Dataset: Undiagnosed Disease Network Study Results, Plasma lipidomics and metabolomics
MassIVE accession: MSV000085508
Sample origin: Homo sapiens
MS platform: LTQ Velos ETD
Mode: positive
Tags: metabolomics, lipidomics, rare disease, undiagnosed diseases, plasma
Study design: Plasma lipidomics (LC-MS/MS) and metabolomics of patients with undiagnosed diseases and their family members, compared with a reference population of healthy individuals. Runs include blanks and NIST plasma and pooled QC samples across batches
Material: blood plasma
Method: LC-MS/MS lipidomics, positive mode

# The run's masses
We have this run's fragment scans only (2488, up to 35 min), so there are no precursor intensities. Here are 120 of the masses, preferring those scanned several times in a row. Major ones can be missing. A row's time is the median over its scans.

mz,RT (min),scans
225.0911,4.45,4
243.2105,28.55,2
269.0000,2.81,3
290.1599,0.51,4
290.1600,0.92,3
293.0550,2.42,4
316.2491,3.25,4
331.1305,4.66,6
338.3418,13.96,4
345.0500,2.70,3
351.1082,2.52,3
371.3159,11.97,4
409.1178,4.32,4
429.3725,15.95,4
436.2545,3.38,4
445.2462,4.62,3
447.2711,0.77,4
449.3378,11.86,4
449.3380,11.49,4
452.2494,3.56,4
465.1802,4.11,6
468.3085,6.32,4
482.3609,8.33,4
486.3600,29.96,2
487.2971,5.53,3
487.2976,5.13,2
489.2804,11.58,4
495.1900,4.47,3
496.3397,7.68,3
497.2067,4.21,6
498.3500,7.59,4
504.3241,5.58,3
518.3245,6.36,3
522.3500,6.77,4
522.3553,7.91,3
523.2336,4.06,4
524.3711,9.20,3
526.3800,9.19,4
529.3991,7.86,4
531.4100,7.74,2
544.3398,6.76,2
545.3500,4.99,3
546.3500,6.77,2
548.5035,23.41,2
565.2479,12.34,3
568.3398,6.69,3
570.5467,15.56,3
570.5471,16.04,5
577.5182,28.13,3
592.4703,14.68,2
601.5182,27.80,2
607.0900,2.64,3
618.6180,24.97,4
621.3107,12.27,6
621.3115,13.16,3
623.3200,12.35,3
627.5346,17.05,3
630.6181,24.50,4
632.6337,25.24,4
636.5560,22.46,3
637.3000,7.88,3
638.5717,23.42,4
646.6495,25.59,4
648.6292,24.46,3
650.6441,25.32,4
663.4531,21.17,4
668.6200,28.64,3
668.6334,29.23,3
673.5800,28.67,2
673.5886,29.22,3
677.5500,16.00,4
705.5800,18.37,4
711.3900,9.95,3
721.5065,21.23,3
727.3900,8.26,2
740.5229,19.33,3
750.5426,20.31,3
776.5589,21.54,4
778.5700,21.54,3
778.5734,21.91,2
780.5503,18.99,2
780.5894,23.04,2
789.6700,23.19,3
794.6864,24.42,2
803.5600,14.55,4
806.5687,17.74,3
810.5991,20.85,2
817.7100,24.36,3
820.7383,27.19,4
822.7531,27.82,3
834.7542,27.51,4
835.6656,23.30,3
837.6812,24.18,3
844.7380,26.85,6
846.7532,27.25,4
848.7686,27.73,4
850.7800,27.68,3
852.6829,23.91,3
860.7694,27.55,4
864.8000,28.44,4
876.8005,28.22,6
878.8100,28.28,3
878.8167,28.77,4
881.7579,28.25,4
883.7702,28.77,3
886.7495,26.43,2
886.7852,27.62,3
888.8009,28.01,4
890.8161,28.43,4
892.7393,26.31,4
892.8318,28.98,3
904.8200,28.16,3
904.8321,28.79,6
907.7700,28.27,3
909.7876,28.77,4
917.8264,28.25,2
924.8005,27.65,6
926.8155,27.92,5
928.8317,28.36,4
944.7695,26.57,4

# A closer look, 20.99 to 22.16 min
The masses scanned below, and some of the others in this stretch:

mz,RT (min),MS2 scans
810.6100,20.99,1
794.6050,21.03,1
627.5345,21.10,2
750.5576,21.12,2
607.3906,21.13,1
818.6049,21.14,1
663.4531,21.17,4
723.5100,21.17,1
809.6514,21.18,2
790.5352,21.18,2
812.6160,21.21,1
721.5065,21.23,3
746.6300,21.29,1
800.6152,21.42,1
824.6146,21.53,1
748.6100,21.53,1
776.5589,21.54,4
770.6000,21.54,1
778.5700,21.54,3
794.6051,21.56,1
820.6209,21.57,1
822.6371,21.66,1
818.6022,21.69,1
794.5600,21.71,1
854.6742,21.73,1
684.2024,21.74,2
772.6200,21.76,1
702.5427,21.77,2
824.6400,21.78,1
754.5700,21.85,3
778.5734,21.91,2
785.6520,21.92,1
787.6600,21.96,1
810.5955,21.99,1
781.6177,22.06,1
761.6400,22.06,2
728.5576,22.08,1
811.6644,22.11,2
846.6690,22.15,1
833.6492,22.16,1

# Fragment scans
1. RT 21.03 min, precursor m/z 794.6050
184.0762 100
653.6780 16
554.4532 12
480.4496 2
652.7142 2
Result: Ion C46H85NO7P+, likely [M+H]+ of C46H84NO7P; structure open.
Peak assignments:
- 184.0762 C12H10NO+
- 554.4532 C29H65NO6P+

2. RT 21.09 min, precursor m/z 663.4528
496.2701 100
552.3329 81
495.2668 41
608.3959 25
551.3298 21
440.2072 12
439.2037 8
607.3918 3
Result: Likely Tris(2,4-di-tert-butylphenyl)phosphate, CC(C)(C)c1ccc(OP(=O)(Oc2ccc(C(C)(C)C)cc2C(C)(C)C)Oc2ccc(C(C)(C)C)cc2C(C)(C)C)c(C(C)(C)C)c1 (C42H63O4P, [M+H]+).

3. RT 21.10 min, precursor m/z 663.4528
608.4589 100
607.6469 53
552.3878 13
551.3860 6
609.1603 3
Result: Ion formula C42H64O4P+; adduct and structure open. This scan alone may not settle the call. Much of the strong signal is not assigned to this ion.

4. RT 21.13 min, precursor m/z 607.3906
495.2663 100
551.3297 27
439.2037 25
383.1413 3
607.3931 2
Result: Ion C38H56O4P+, likely [M+H]+ of C38H55O4P; structure open. Class: Organic phosphoric acids and derivatives.
Structure candidates for C38H55O4P [M+H]+, most likely first:
- CC(C)(C)c1ccc(OP(=O)(Oc2ccc(C(C)(C)C)cc2C(C)(C)C)Oc2ccc(C(C)(C)C)cc2C(C)(C)C)cc1 (in silico): 0.16
- (2-tert-butylphenyl) bis(2,4-ditert-butylphenyl) phosphate, CC(C)(C)c1ccc(OP(=O)(Oc2ccccc2C(C)(C)C)Oc2ccc(C(C)(C)C)cc2C(C)(C)C)c(C(C)(C)C)c1: 0.04
- none of these: 0.80
Peak assignments:
- 439.2037 C26H32O4P+ (C12H24 lost)
- 495.2663 C30H40O4P+ (C8H16 lost)
- 551.3297 C34H48O4P+ (C4H8 lost)
- 607.3931 C38H56O4P+ precursor

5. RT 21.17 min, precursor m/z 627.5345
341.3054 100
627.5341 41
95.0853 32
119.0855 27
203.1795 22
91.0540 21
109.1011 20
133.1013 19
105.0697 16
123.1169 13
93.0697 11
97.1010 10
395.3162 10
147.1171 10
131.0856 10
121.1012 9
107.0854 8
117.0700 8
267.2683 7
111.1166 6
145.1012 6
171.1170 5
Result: Ion C41H71O4+, likely [M+H-H2O]+ of C41H72O5; structure open. Class: Glycerolipids.
Peak assignments:
- 91.0540 C7H7+
- 93.0697 C7H9+
- 95.0853 C7H11+
- 97.1010 C7H13+
- 105.0697 C8H9+
- 107.0854 C8H11+
- 109.1011 C8H13+
- 111.1166 C8H15+
- 117.0700 C9H9+
- 119.0855 C9H11+
- 121.1012 C9H13+
- 123.1169 C9H15+
- 131.0856 C10H11+
- 133.1013 C10H13+
- 145.1012 C11H13+
- 147.1171 C11H15+
- 171.1170 C13H15+
- 203.1795 C15H23+
- 267.2683 C18H35O+
- 341.3054 C21H41O3+
- 395.3162 C24H43O4+
- 627.5341 C41H71O4+ precursor

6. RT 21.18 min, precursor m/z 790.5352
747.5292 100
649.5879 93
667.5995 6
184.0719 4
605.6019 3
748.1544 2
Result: Tentative composition C43H78NNaO8P+. This scan alone may not settle the call.
Peak assignments:
- 747.5292 C42H77NaO7P+ (HNCO lost)

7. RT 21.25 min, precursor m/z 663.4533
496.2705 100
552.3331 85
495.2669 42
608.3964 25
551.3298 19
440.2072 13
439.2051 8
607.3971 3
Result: Likely Tris(2,4-di-tert-butylphenyl)phosphate, CC(C)(C)c1ccc(OP(=O)(Oc2ccc(C(C)(C)C)cc2C(C)(C)C)Oc2ccc(C(C)(C)C)cc2C(C)(C)C)c(C(C)(C)C)c1 (C42H63O4P, [M+H]+).

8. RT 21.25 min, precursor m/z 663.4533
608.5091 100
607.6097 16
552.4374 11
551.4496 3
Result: Ion formula C42H64O4P+; adduct and structure open. This scan alone may not settle the call. Much of the strong signal is not assigned to this ion.

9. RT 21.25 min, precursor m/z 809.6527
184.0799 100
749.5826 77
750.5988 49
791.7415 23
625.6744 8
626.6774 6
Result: Tentative composition C47H90N2O6P+. This scan alone may not settle the call.

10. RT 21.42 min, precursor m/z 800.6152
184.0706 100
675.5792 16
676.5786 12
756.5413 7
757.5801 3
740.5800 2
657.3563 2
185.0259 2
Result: Ion formula C45H87NO8P+; adduct and structure open.

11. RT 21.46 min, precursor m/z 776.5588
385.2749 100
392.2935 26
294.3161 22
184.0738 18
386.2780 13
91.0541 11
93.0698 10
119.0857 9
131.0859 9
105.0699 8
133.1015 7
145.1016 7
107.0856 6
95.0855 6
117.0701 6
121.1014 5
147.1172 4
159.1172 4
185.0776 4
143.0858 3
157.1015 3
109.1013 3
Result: Ion formula C45H79NO7P+; adduct and structure open. Class: Glycerophospholipids.
Peak assignments:
- 91.0541 C7H7+
- 93.0698 C7H9+
- 95.0855 C7H11+
- 105.0699 C8H9+
- 107.0856 C8H11+
- 117.0701 C9H9+
- 119.0857 C9H11+
- 121.1014 C9H13+
- 131.0859 C10H11+
- 133.1015 C10H13+
- 145.1016 C11H13+
- 147.1172 C11H15+
- 184.0738 C5H15NO4P+
- 294.3161 C20H40N+
- 385.2749 C25H37O3+

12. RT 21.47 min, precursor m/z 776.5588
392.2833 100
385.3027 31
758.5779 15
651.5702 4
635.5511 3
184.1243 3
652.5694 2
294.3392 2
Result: Tentatively the lipid PE 40:5 (C45H80NO8P, [M+H-H2O]+).

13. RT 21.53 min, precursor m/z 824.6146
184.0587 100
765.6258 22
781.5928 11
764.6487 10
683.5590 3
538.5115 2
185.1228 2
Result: Tentative composition C47H87NO8P+. This scan alone may not settle the call.

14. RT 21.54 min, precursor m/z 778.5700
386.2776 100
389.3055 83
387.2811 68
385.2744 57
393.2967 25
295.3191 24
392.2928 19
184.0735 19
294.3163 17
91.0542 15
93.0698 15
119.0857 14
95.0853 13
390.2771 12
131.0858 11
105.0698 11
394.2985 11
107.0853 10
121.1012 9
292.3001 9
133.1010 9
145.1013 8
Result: Tentative composition C45H81NO7P+. This scan alone may not settle the call.
Peak assignments:
- 91.0542 C7H7+
- 93.0698 C7H9+
- 95.0853 C7H11+
- 105.0698 C8H9+
- 107.0853 C8H11+
- 119.0857 C9H11+
- 121.1012 C9H13+
- 131.0858 C10H11+
- 133.1010 C10H13+
- 145.1013 C11H13+
- 184.0735 C5H15NO4P+
- 292.3001 C20H38N+
- 294.3163 C20H40N+
- 385.2744 C25H37O3+
- 389.3055 C25H41O3+
- 390.2771 C20H41NO4P+
- 392.2928 C20H43NO4P+

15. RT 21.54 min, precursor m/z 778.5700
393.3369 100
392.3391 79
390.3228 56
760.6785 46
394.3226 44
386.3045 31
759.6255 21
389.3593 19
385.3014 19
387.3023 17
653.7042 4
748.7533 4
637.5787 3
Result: Tentative composition C45H81NO7P+. This scan alone may not settle the call.

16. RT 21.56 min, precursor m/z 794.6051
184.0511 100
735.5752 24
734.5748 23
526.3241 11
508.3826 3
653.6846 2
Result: Ion formula C46H85NO7P+; adduct and structure open. This scan alone may not settle the call.
Peak assignments:
- 184.0511 C12H8O2+•

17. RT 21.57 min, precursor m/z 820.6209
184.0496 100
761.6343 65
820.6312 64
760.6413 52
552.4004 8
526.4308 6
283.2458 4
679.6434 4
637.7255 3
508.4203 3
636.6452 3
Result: Ion C48H87NO7P+, likely [M+H-H2O]+ of C48H88NO8P; structure open.

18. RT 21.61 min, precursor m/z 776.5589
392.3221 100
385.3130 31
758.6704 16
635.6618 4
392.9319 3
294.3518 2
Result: Ion formula C45H79NO7P+; adduct and structure open. This scan alone may not settle the call.

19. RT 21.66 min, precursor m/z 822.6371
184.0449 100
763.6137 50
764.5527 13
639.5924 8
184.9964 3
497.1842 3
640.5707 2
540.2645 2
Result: Tentative composition C48H89NO7P+. This scan alone may not settle the call.

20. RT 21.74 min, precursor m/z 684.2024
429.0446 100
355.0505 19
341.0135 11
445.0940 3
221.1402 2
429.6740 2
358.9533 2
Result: Reads as siloxane background ion. This scan alone may not settle the call.

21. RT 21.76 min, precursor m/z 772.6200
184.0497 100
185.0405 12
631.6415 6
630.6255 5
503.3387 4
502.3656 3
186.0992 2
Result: Tentative composition C44H87NO7P+. This scan alone may not settle the call.
Peak assignments:
- 631.6415 C43H83O2+ (CH4NO5P lost)

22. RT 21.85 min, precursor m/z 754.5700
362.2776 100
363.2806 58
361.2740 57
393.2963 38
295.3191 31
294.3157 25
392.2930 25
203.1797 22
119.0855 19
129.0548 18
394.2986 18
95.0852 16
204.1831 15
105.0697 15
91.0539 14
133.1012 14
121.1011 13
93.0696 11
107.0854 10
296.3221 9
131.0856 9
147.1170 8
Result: By mass alone: 147.1170 C11H15+, 133.1012 C10H13+, 131.0856 C10H11+, 129.0548 C6H9O3+, 121.1011 C9H13+, 119.0855 C9H11+, 107.0854 C8H11+, 105.0697 C8H9+, 95.0852 C7H11+, 93.0696 C7H9+, 91.0539 C7H7+. Formula: undetermined. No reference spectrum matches.

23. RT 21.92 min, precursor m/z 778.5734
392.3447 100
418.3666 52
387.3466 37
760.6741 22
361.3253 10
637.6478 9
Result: Ion formula C45H81NO7P+; adduct and structure open. This scan alone may not settle the call.
Peak assignments:
- 387.3466 C23H47O4+
- 418.3666 C27H48NO2+

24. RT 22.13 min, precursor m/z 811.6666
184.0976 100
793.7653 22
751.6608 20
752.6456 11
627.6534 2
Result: Probably SM 42:3;O2, C47H91N2O6P, as [M+H]+. This scan alone may not settle the call.
Peak assignments:
- 184.0976 C9H14NO3+

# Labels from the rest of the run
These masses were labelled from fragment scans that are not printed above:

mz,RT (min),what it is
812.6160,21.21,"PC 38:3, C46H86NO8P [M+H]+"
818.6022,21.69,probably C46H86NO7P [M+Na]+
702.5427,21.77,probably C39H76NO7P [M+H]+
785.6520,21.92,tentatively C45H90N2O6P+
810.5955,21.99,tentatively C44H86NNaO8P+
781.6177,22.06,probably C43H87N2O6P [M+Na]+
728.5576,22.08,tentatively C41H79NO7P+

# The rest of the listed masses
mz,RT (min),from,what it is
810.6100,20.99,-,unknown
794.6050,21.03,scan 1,probably C46H84NO7P [M+H]+
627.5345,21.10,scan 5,probably C41H72O5 [M+H-H2O]+
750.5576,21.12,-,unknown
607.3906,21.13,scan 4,probably C38H55O4P [M+H]+
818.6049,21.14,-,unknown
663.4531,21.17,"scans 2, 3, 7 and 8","likely Tris(2,4-di-tert-butylphenyl)phosphate, C42H63O4P [M+H]+, usually a lab contaminant"
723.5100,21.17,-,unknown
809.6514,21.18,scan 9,tentatively C47H90N2O6P+
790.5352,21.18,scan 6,tentatively C43H78NNaO8P+
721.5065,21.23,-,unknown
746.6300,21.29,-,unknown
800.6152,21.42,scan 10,probably C45H87NO8P+
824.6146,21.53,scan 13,tentatively C47H87NO8P+
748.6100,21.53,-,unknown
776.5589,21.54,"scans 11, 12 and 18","tentatively PE 40:5, C45H80NO8P [M+H-H2O]+"
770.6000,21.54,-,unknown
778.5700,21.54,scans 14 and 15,tentatively C45H81NO7P+
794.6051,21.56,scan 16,probably C46H85NO7P+
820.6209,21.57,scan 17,probably C48H88NO8P [M+H-H2O]+
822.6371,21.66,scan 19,tentatively C48H89NO7P+
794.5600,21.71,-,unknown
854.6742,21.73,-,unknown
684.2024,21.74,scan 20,probably a siloxane background ion
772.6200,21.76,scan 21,tentatively C44H87NO7P+
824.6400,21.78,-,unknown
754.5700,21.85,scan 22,unknown
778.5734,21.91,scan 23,probably C45H81NO7P+
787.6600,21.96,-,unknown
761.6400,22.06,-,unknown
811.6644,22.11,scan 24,"likely SM 42:3;O2, C47H91N2O6P [M+H]+"
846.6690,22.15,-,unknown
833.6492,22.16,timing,probably [M+Na]+ of the molecule that gives 811.6644 (likely SM 42:3;O2)

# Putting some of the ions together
- At 22.11 min, 2 masses probably come from one molecule, likely SM 42:3;O2 (C47H91N2O6P): 811.6644 [M+H]+ and 833.6492 [M+Na]+.